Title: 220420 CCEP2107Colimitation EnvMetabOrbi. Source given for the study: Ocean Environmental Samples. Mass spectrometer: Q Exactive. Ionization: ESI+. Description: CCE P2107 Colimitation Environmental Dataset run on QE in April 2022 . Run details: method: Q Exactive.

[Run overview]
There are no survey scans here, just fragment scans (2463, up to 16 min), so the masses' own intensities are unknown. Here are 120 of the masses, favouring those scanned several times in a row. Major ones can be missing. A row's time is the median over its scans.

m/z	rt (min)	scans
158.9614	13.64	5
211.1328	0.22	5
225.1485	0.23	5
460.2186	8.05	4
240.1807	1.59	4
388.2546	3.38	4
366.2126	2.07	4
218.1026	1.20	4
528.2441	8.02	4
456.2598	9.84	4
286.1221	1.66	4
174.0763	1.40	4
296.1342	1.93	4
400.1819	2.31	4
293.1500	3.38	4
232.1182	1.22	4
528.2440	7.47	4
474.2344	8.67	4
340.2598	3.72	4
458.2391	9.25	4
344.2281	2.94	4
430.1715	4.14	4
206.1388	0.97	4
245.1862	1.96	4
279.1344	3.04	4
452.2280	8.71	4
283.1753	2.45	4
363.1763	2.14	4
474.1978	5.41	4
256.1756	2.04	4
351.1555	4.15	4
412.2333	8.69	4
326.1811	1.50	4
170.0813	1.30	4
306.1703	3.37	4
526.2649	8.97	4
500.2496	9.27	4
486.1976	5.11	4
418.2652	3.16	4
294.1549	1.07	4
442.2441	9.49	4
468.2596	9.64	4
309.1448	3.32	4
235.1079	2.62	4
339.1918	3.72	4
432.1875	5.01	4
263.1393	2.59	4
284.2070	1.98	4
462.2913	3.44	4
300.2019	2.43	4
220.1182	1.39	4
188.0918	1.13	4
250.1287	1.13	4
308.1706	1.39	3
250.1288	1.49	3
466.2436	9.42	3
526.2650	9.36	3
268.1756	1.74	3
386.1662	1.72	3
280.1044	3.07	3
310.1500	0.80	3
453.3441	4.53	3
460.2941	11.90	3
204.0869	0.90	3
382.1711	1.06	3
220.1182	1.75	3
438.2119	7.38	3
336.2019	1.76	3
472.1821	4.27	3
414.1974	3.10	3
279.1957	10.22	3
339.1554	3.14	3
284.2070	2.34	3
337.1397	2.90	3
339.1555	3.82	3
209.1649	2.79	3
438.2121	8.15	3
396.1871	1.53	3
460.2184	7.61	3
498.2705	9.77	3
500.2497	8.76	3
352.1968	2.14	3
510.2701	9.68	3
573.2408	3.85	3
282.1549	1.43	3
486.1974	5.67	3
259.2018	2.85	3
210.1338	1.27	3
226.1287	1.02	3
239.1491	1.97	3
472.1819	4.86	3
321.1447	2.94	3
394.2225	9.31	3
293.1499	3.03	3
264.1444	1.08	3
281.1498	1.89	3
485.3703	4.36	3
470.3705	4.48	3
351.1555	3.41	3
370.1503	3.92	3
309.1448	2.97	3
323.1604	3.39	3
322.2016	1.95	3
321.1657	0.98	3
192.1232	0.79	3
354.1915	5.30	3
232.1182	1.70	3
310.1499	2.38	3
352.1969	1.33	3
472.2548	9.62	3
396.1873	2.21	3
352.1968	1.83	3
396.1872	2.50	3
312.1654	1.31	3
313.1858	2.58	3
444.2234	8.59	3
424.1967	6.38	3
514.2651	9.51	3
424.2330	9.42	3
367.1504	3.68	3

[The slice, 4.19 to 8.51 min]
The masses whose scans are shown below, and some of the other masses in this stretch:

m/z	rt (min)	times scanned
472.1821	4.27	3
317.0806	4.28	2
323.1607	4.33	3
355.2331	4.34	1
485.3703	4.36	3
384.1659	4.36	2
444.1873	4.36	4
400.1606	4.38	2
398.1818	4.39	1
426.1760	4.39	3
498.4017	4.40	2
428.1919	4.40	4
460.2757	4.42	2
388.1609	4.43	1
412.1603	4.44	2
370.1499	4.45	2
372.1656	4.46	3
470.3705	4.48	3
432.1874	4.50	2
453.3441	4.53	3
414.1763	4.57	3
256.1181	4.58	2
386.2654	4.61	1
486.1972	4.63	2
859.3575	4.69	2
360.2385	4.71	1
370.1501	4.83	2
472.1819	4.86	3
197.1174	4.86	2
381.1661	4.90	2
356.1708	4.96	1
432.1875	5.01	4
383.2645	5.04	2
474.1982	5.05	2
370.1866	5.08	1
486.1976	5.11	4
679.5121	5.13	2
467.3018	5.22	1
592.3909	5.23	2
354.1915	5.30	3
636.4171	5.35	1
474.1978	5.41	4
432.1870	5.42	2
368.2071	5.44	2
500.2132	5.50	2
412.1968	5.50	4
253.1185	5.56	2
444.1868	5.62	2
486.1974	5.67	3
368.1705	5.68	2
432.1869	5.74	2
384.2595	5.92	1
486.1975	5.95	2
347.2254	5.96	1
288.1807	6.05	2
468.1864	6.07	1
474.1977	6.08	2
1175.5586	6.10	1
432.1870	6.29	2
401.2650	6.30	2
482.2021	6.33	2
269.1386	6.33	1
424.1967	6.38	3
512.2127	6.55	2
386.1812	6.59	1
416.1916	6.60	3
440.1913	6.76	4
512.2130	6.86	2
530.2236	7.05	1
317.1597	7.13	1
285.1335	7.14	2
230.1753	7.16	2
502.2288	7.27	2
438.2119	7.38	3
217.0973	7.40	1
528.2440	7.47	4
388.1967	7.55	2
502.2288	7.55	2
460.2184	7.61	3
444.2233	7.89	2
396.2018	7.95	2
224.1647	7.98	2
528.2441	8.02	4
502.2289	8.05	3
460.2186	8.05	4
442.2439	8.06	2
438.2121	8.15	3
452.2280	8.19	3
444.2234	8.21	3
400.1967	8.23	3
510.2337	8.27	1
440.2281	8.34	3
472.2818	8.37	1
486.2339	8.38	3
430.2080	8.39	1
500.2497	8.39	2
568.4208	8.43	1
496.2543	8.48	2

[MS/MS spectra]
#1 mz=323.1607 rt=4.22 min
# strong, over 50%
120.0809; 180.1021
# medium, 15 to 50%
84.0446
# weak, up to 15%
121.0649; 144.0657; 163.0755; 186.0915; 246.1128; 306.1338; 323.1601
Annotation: Level 3: related to the [M+H]+ ion of 3-amino-4-((1-methoxy-1-oxo-3-phenylpropan-2-yl)amino)-2-oxobutanoic acid pentanoyl chloride, CCCCC(=O)NC(CNC(Cc1ccccc1)C(=O)OC)C(=O)C(=O)O, with -C3H4O (-56.0262 Da). 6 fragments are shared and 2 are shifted. That gives C16H22N2O5 ([M+H]+). The formula is firmer than the structure.
Peaks:
120.0809 C8H10N+
121.0649 C8H9O+
144.0657 C6H10NO3+
163.0755 C10H11O2+
180.1021 C10H14NO2+
323.1601 precursor

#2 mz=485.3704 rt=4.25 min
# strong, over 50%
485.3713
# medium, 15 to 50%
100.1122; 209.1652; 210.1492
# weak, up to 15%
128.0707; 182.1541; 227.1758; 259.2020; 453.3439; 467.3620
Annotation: Ion C25H49N4O5+, likely [M+H]+ of C25H48N4O5; structure open. Confidence 0.99. Likely class: Carboxylic acids and derivatives.
Peaks:
100.1122 C6H14N+
128.0707 C6H10NO2+
182.1541 C11H20NO+
209.1652 C12H21N2O+
210.1492 C12H20NO2+
227.1758 C12H23N2O2+
259.2020 C13H27N2O3+
453.3439 C24H45N4O4+ loss of CH4O
485.3713 precursor

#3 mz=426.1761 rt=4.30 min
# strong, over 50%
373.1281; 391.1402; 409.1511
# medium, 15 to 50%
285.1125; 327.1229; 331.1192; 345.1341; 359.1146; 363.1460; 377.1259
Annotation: Ion C20H28NO9+, likely [M+NH4]+ of C20H24O9; structure open. Confidence 0.97.
Peaks:
285.1125 C17H17O4+
327.1229 C19H19O5+
345.1341 C19H21O6+
373.1281 C20H21O7+ loss of 2 H2O + NH3
391.1402 C20H23O8+ loss of H2O + NH3

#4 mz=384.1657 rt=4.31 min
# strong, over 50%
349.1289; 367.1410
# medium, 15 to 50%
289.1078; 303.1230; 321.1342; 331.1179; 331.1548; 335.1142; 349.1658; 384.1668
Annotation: The ion is C18H26NO8+. Confidence 1.00.
Peaks:
289.1078 C16H17O5+
303.1230 C17H19O5+
321.1342 C17H21O6+ loss of CH5NO2
331.1179 C18H19O6+ loss of 2 H2O + NH3
349.1289 C18H21O7+ loss of H2O + NH3
384.1668 precursor

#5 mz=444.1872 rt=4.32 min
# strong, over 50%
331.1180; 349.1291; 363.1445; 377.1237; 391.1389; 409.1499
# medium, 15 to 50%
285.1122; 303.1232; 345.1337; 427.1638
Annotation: The ion is C20H30NO10+. Confidence 1.00.
Peaks:
285.1122 C17H17O4+
303.1232 C17H19O5+
331.1180 C18H19O6+
345.1337 C19H21O6+
349.1291 C18H21O7+
363.1445 C19H23O7+
377.1237 C19H21O8+
391.1389 C20H23O8+ loss of 2 H2O + NH3
409.1499 C20H25O9+ loss of H2O + NH3

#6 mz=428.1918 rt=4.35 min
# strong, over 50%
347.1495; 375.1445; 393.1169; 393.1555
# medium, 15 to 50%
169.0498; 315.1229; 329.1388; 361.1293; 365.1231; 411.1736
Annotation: Ion C20H30NO9+, likely [M+NH4]+ of C20H26O9; structure open. Confidence 0.97.
Peaks:
169.0498 C8H9O4+
315.1229 C18H19O5+
329.1388 C19H21O5+
347.1495 C19H23O6+
361.1293 C19H21O7+
365.1231 C18H21O8+
375.1445 C20H23O7+ loss of 2 H2O + NH3
393.1555 C20H25O8+ loss of H2O + NH3

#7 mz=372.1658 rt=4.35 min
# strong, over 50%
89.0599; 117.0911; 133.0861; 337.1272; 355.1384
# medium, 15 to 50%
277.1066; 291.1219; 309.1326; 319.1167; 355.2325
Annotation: Ion C17H26NO8+, likely [M+NH4]+ of C17H22O8; structure open. Confidence 0.97.
Peaks:
89.0599 C4H9O2+
117.0911 C6H13O2+
133.0861 C6H13O3+
277.1066 C15H17O5+
355.1384 C17H23O8+ loss of NH3

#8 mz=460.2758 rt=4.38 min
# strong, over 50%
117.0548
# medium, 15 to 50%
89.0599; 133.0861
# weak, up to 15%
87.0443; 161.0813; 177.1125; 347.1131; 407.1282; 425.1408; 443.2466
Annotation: Ion C19H42NO11+, likely [M+NH4]+ of C19H38O11; structure open. Confidence 0.99. Likely class: Carboxylic acids and derivatives.
Peaks:
87.0443 C4H7O2+
89.0599 C4H9O2+
117.0548 C5H9O3+
133.0861 C6H13O3+
161.0813 C7H13O4+
177.1125 C8H17O4+
Chance of each structure for C19H38O11 [M+NH4]+:
COC(=O)COCCOCCOCCOCCOCCOCCOCCOCCO, p=0.23
O=C(O)CCOCCOCCOCCOCCOCCOCCOCCOCCO, p=0.07
none of these, p=0.70

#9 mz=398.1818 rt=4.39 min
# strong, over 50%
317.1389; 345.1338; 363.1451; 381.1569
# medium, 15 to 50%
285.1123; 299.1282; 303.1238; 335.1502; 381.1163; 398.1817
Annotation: Ion C19H28NO8+, likely [M+NH4]+ of C19H24O8; structure open. Confidence 0.97.
Peaks:
285.1123 C17H17O4+
299.1282 C18H19O4+
303.1238 C17H19O5+
317.1389 C18H21O5+
335.1502 C18H23O6+ loss of CH5NO2
345.1338 C19H21O6+ loss of 2 H2O + NH3
363.1451 C19H23O7+ loss of H2O + NH3
398.1817 precursor

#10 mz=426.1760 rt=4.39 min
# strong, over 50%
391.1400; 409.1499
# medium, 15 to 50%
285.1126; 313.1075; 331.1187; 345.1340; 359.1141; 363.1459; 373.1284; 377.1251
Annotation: Ion C20H28NO9+, likely [M+NH4]+ of C20H24O9; structure open. Confidence 0.97.
Peaks:
285.1126 C17H17O4+
313.1075 C18H17O5+
331.1187 C18H19O6+
345.1340 C19H21O6+
373.1284 C20H21O7+ loss of 2 H2O + NH3
391.1400 C20H23O8+ loss of H2O + NH3
409.1499 C20H25O9+ loss of NH3

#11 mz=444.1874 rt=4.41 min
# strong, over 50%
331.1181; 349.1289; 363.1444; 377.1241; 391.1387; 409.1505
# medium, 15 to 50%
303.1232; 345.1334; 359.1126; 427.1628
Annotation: Ion C20H30NO10+, likely [M+NH4]+ of C20H26O10; structure open. Confidence 0.97.
Peaks:
303.1232 C17H19O5+
331.1181 C18H19O6+
345.1334 C19H21O6+
349.1289 C18H21O7+
359.1126 C19H19O7+
363.1444 C19H23O7+
377.1241 C19H21O8+
391.1387 C20H23O8+ loss of 2 H2O + NH3
409.1505 C20H25O9+ loss of H2O + NH3

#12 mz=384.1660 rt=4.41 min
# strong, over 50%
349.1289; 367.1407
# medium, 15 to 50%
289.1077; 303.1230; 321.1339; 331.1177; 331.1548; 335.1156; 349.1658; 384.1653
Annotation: The ion is C18H26NO8+. Confidence 1.00.
Peaks:
289.1077 C16H17O5+
303.1230 C17H19O5+
321.1339 C17H21O6+ loss of CH5NO2
331.1177 C18H19O6+ loss of 2 H2O + NH3
349.1289 C18H21O7+ loss of H2O + NH3
384.1653 precursor

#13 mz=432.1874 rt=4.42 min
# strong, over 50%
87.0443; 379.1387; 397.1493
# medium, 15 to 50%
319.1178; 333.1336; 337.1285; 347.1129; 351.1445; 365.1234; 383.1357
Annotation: Ion C19H30NO10+, likely [M+NH4]+ of C19H26O10; structure open. Confidence 0.92.
Peaks:
87.0443 C4H7O2+
319.1178 C17H19O6+
333.1336 C18H21O6+
337.1285 C17H21O7+
347.1129 C18H19O7+
351.1445 C18H23O7+
365.1234 C18H21O8+
379.1387 C19H23O8+ loss of 2 H2O + NH3
397.1493 C19H25O9+ loss of H2O + NH3

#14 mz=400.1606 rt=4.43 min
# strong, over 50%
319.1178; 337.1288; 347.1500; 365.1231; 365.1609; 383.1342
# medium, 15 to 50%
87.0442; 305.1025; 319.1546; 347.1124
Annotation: Ion C18H26NO9+, likely [M+NH4]+ of C18H22O9; structure open. Confidence 0.99.
Peaks:
87.0442 C4H7O2+
305.1025 C16H17O6+
319.1178 C17H19O6+
337.1288 C17H21O7+ loss of CH5NO2
347.1124 C18H19O7+ loss of 2 H2O + NH3
365.1231 C18H21O8+ loss of H2O + NH3
383.1342 C18H23O9+ loss of NH3

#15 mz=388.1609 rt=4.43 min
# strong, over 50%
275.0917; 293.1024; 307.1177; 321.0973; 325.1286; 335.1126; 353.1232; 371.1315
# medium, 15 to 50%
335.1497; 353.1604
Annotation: The ion is C17H26NO9+. Confidence 1.00. Likely class: Prenol lipids.
Peaks:
275.0917 C15H15O5+
293.1024 C15H17O6+
307.1177 C16H19O6+
321.0973 C16H17O7+
325.1286 C16H21O7+ loss of CH5NO2
335.1126 C17H19O7+ loss of 2 H2O + NH3
353.1232 C17H21O8+ loss of H2O + NH3

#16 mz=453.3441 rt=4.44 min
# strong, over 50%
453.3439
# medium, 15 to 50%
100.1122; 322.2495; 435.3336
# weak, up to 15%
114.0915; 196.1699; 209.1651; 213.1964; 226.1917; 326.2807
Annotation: The ion is C24H45N4O4+. Confidence 1.00. Likely class: Lactams.
Peaks:
100.1122 C6H14N+
114.0915 C6H12NO+
196.1699 C12H22NO+
209.1651 C12H21N2O+
213.1964 C12H25N2O+
226.1917 C12H24N3O+
322.2495 C18H32N3O2+
326.2807 C18H36N3O2+
435.3336 C24H43N4O3+ loss of H2O
453.3439 precursor

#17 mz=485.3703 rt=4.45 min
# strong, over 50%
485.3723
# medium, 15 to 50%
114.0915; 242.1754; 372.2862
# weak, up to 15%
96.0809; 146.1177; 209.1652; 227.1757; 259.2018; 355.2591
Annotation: Ion C25H49N4O5+, likely [M+H]+ of C25H48N4O5; structure open. Confidence 0.98. Likely class: Carboxylic acids and derivatives.
Peaks:
96.0809 C6H10N+
114.0915 C6H12NO+
146.1177 C7H16NO2+
209.1652 C12H21N2O+
227.1757 C12H23N2O2+
242.1754 C13H24NO3+
259.2018 C13H27N2O3+
355.2591 C19H35N2O4+
372.2862 C19H38N3O4+
485.3723 precursor
Chance of each structure for C25H48N4O5 [M+H]+:
COC(=O)CCCCCNC(=O)CCCCCNC(=O)CCCCCNC(=O)CCCCCN (in silico), p=0.21
none of these, p=0.79

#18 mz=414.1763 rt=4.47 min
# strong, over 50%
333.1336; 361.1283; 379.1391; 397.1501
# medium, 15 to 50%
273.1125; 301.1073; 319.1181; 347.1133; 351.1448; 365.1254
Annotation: Ion C19H28NO9+, likely [M+NH4]+ of C19H24O9; structure open. Confidence 0.97.
Peaks:
273.1125 C16H17O4+
301.1073 C17H17O5+
319.1181 C17H19O6+
333.1336 C18H21O6+
347.1133 C18H19O7+
351.1448 C18H23O7+ loss of CH5NO2
361.1283 C19H21O7+ loss of 2 H2O + NH3
379.1391 C19H23O8+ loss of H2O + NH3
397.1501 C19H25O9+ loss of NH3

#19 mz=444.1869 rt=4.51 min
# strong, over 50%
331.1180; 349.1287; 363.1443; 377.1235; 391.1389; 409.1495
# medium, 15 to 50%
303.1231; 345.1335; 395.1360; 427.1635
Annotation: Ion C20H30NO10+, likely [M+NH4]+ of C20H26O10; structure open. Confidence 0.97.
Peaks:
303.1231 C17H19O5+
331.1180 C18H19O6+
345.1335 C19H21O6+
349.1287 C18H21O7+
363.1443 C19H23O7+
377.1235 C19H21O8+
391.1389 C20H23O8+ loss of 2 H2O + NH3
409.1495 C20H25O9+ loss of H2O + NH3

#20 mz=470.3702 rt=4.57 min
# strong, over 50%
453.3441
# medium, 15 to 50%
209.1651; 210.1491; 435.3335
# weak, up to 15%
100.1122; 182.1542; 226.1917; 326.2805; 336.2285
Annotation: [M+NH4]+ of C24H44N4O4; best candidate, uncertain: O=C1CCCCC(=O)NCCCCCCNC(=O)CCCCC(=O)NCCCCCCN1. Confidence 0.68. Likely class: Lactams.
Peaks:
100.1122 C6H14N+
182.1542 C11H20NO+
209.1651 C12H21N2O+
210.1491 C12H20NO2+
226.1917 C12H24N3O+
435.3335 C24H43N4O3+ loss of H2O + NH3
453.3441 C24H45N4O4+ loss of NH3
Chance of each structure for C24H44N4O4 [M+NH4]+:
O=C1CCCCC(=O)NCCCCCCNC(=O)CCCCC(=O)NCCCCCCN1, p=0.68
none of these, p=0.32

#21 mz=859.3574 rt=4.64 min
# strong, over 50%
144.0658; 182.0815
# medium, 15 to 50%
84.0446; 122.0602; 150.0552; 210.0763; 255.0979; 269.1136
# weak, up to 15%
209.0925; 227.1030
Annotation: Best ion formula, uncertain: C36H55N6O18+. Confidence 0.65.
Peaks:
84.0446 C4H6NO+
122.0602 C7H8NO+
144.0658 C6H10NO3+
150.0552 C8H8NO2+
182.0815 C9H12NO3+
209.0925 C10H13N2O3+
210.0763 C10H12NO4+
227.1030 C10H15N2O4+
255.0979 C11H15N2O5+
269.1136 C12H17N2O5+

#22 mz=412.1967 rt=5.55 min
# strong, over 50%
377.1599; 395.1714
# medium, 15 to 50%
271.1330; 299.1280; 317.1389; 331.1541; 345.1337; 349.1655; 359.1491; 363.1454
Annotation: Ion C20H30NO8+, likely [M+NH4]+ of C20H26O8; structure open. Confidence 0.96.
Peaks:
271.1330 C17H19O3+
299.1280 C18H19O4+
317.1389 C18H21O5+
331.1541 C19H23O5+
345.1337 C19H21O6+
349.1655 C19H25O6+ loss of CH5NO2
359.1491 C20H23O6+ loss of 2 H2O + NH3
377.1599 C20H25O7+ loss of H2O + NH3
395.1714 C20H27O8+ loss of NH3

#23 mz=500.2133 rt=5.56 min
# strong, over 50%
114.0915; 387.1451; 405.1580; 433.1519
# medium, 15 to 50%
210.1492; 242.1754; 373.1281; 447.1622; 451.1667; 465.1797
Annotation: The ion is C23H34NO11+. Confidence 1.00.
Peaks:
210.1492 C12H20NO2+
242.1754 C13H24NO3+
373.1281 C20H21O7+
387.1451 C21H23O7+

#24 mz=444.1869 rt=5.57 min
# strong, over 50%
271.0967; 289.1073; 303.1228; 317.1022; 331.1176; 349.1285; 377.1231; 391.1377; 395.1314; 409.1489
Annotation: Ion C20H30NO10+, likely [M+NH4]+ of C20H26O10; structure open. Confidence 0.99.
Peaks:
303.1228 C17H19O5+
317.1022 C17H17O6+
331.1176 C18H19O6+
349.1285 C18H21O7+
377.1231 C19H21O8+
409.1489 C20H25O9+ loss of H2O + NH3

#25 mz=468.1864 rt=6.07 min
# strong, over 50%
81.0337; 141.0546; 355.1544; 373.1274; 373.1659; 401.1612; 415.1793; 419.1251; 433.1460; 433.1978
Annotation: Best ion formula, uncertain: C22H30NO10+. Confidence 0.65.
Peaks:
81.0337 C5H5O+
141.0546 C7H9O3+
355.1544 C21H23O5+
373.1274 C20H21O7+
373.1659 C21H25O6+ loss of CH5NO4

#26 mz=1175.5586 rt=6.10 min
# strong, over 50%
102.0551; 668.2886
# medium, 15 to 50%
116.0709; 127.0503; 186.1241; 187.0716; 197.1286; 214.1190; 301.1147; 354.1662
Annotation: Fragments with one fitting formula: 127.0503 C5H7N2O2+, 116.0709 C5H10NO2+, 102.0551 C4H8NO2+. Formula: undetermined. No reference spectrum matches.

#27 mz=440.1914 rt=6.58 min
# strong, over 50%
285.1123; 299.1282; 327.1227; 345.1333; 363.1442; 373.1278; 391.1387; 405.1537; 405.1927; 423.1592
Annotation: The ion is C21H30NO9+. Confidence 1.00.
Peaks:
299.1282 C18H19O4+
327.1227 C19H19O5+
345.1333 C19H21O6+
363.1442 C19H23O7+ loss of C2H7NO2
373.1278 C20H21O7+
391.1387 C20H23O8+
405.1537 C21H25O8+ loss of H2O + NH3

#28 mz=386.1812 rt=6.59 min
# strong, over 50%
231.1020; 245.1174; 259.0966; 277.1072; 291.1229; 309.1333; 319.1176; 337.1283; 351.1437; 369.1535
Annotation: Ion C18H28NO8+, likely [M+NH4]+ of C18H24O8; structure open. Confidence 0.98.
Peaks:
245.1174 C15H17O3+
259.0966 C15H15O4+
277.1072 C15H17O5+
291.1229 C16H19O5+
309.1333 C16H21O6+ loss of C2H7NO2
319.1176 C17H19O6+
337.1283 C17H21O7+
351.1437 C18H23O7+ loss of H2O + NH3

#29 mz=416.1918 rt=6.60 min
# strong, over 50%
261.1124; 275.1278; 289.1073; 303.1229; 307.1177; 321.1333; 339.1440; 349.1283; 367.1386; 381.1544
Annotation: Ion C19H30NO9+, likely [M+NH4]+ of C19H26O9; structure open. Confidence 0.97.
Peaks:
275.1278 C16H19O4+
289.1073 C16H17O5+
303.1229 C17H19O5+
307.1177 C16H19O6+
321.1333 C17H21O6+
339.1440 C17H23O7+ loss of C2H7NO2
349.1283 C18H21O7+
367.1386 C18H23O8+
381.1544 C19H25O8+ loss of H2O + NH3

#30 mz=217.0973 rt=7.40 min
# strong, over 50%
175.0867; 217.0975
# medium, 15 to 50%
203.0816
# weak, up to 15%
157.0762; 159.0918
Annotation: Ion C12H13N2O2+, likely [M+H]+ of C12H12N2O2; structure open. Confidence 0.99. Likely class: Diazanaphthalenes.
Peaks:
157.0762 C10H9N2+ loss of C2H4O2
159.0918 C10H11N2+ loss of C2H2O2
175.0867 C10H11N2O+ loss of C2H2O
203.0816 C11H11N2O2+ loss of CH2
217.0975 precursor

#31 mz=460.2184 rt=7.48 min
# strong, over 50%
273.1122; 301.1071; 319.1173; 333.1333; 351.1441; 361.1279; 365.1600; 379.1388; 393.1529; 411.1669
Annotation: Ion C21H34NO10+, likely [M+NH4]+ of C21H30O10; structure open. Confidence 0.92.
Peaks:
333.1333 C18H21O6+
351.1441 C18H23O7+
361.1279 C19H21O7+
365.1600 C19H25O7+
379.1388 C19H23O8+

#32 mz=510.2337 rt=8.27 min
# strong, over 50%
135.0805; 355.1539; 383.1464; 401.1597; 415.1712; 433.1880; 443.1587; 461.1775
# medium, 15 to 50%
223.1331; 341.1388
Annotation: The ion is C25H36NO10+. Confidence 0.91.
Peaks:
135.0805 C9H11O+
223.1331 C13H19O3+
401.1597 C22H25O7+

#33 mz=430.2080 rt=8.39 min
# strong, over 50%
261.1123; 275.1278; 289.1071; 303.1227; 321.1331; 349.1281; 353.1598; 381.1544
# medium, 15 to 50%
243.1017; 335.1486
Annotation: Ion C20H32NO9+, likely [M+NH4]+ of C20H28O9; structure open. Confidence 0.93.
Peaks:
303.1227 C17H19O5+
321.1331 C17H21O6+
335.1486 C18H23O6+
349.1281 C18H21O7+
353.1598 C18H25O7+ loss of C2H7NO2
381.1544 C19H25O8+

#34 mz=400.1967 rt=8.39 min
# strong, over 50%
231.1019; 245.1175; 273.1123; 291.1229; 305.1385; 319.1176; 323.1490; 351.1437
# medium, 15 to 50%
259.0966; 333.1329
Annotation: Ion C19H30NO8+, likely [M+NH4]+ of C19H26O8; structure open. Confidence 0.97.
Peaks:
273.1123 C16H17O4+
291.1229 C16H19O5+
305.1385 C17H21O5+
319.1176 C17H19O6+
323.1490 C17H23O6+ loss of C2H7NO2
333.1329 C18H21O6+
351.1437 C18H23O7+

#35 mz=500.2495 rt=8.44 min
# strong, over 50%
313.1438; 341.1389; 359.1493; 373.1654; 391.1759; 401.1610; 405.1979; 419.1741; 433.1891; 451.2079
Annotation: Best ion formula, uncertain: C24H38NO10+.

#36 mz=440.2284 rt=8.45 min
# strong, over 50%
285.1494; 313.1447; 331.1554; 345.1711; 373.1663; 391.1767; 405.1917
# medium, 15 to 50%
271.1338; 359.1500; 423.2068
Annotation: Ion C22H34NO8+, likely [M+NH4]+ of C22H30O8; structure open. Confidence 0.97.
Peaks:
313.1447 C19H21O4+
345.1711 C20H25O5+
359.1500 C20H23O6+
391.1767 C21H27O7+
405.1917 C22H29O7+ loss of H2O + NH3

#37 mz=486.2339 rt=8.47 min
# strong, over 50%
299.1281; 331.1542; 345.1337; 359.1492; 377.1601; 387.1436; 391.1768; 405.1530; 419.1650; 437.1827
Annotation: Ion C23H36NO10+, likely [M+NH4]+ of C23H32O10; structure open.

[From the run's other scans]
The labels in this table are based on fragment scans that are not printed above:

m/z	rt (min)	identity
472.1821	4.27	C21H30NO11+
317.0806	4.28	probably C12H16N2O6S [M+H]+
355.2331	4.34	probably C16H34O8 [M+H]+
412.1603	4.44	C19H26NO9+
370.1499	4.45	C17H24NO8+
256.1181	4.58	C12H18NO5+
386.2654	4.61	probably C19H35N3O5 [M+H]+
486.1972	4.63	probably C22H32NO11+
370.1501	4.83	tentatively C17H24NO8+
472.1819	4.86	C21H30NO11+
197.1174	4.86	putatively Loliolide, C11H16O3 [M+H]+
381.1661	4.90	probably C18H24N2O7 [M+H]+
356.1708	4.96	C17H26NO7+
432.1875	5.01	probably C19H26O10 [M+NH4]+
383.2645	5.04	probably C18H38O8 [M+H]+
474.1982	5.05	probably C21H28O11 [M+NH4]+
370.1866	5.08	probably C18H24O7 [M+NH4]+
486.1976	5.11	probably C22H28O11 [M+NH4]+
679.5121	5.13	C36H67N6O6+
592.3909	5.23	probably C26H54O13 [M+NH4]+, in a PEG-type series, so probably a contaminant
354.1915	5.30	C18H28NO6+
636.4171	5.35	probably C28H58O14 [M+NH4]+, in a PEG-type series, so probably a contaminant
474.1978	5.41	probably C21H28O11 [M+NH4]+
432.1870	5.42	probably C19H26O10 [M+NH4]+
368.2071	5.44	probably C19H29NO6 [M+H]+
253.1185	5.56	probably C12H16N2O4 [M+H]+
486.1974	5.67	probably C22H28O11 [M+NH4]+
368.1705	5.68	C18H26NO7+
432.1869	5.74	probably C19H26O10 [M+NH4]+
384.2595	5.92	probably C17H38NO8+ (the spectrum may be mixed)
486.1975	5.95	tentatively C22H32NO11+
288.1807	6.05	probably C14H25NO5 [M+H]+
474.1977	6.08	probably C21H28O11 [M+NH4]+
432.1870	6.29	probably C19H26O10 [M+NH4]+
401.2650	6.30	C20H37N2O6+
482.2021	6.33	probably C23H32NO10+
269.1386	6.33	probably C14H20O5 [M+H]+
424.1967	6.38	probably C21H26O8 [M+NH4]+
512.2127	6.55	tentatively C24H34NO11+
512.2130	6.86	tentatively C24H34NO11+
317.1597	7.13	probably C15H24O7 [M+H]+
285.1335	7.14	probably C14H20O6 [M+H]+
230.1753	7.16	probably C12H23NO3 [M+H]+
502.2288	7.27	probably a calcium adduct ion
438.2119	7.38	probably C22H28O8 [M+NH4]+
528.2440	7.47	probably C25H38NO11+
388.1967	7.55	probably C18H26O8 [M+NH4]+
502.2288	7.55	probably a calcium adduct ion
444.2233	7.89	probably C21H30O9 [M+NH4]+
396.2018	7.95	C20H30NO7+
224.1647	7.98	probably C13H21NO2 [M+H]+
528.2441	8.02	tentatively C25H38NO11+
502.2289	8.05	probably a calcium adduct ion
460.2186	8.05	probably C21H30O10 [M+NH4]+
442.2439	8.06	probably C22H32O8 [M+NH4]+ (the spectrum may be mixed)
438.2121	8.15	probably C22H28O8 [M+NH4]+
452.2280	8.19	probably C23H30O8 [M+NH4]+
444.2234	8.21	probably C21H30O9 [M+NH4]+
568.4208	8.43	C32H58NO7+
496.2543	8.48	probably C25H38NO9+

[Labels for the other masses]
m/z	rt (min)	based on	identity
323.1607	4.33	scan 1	probably C16H22N2O5 [M+H]+
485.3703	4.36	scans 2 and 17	probably C25H48N4O5 [M+H]+
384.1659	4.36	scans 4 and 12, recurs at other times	C18H26NO8+ (perhaps background, or a peak's tail)
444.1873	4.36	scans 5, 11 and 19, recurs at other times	probably C20H26O10 [M+NH4]+ (perhaps background, or a peak's tail)
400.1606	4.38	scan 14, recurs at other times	probably C18H22O9 [M+NH4]+ (perhaps background, or a peak's tail)
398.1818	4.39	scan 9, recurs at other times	probably C19H24O8 [M+NH4]+ (perhaps background, or a peak's tail)
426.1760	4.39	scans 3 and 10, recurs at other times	probably C20H24O9 [M+NH4]+ (perhaps background, or a peak's tail)
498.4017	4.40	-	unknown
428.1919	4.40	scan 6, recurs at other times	probably C20H26O9 [M+NH4]+ (perhaps background, or a peak's tail)
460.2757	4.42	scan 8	probably C19H38O11 [M+NH4]+, in a PEG-type series, so probably a contaminant
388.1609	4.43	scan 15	C17H26NO9+
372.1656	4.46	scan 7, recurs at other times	probably C17H22O8 [M+NH4]+ (perhaps background, or a peak's tail)
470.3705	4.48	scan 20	tentatively O=C1CCCCC(=O)NCCCCCCNC(=O)CCCCC(=O)NCCCCCCN1, C24H44N4O4 [M+NH4]+, usually a lab contaminant
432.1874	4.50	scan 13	probably C19H26O10 [M+NH4]+
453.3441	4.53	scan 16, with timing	probably [M+H]+ of the molecule that gives 470.3705 (tentatively O=C1CCCCC(=O)NCCCCCCNC(=O)CCCCC(=O)NCCCCCCN1), usually a lab contaminant
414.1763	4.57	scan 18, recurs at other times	probably C19H24O9 [M+NH4]+ (perhaps background, or a peak's tail)
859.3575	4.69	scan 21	tentatively C36H55N6O18+
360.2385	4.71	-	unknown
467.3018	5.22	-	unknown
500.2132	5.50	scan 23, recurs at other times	C23H34NO11+ (perhaps background, or a peak's tail)
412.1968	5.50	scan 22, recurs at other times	probably C20H26O8 [M+NH4]+ (perhaps background, or a peak's tail)
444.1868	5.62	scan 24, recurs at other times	probably C20H26O10 [M+NH4]+ (perhaps background, or a peak's tail)
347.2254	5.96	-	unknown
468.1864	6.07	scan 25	tentatively C22H30NO10+
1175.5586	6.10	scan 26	unknown
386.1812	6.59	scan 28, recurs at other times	probably C18H24O8 [M+NH4]+ (perhaps background, or a peak's tail)
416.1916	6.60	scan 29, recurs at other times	probably C19H26O9 [M+NH4]+ (perhaps background, or a peak's tail)
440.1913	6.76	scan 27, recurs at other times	C21H30NO9+ (perhaps background, or a peak's tail)
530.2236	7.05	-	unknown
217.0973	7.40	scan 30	probably C12H12N2O2 [M+H]+
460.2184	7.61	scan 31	probably C21H30O10 [M+NH4]+
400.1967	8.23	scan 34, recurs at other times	probably C19H26O8 [M+NH4]+ (perhaps background, or a peak's tail)
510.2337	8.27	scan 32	C25H36NO10+
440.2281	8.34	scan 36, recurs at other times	probably C22H30O8 [M+NH4]+ (perhaps background, or a peak's tail)
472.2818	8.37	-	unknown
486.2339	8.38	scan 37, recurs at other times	probably C23H32O10 [M+NH4]+ (perhaps background, or a peak's tail)
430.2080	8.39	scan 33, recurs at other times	probably C20H28O9 [M+NH4]+ (perhaps background, or a peak's tail)
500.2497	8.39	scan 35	tentatively C24H38NO10+

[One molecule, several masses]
- At 4.48 min, 2 masses probably come from one molecule, tentatively O=C1CCCCC(=O)NCCCCCCNC(=O)CCCCC(=O)NCCCCCCN1 (C24H44N4O4), usually a lab contaminant: 470.3705 [M+NH4]+ and 453.3441 [M+H]+.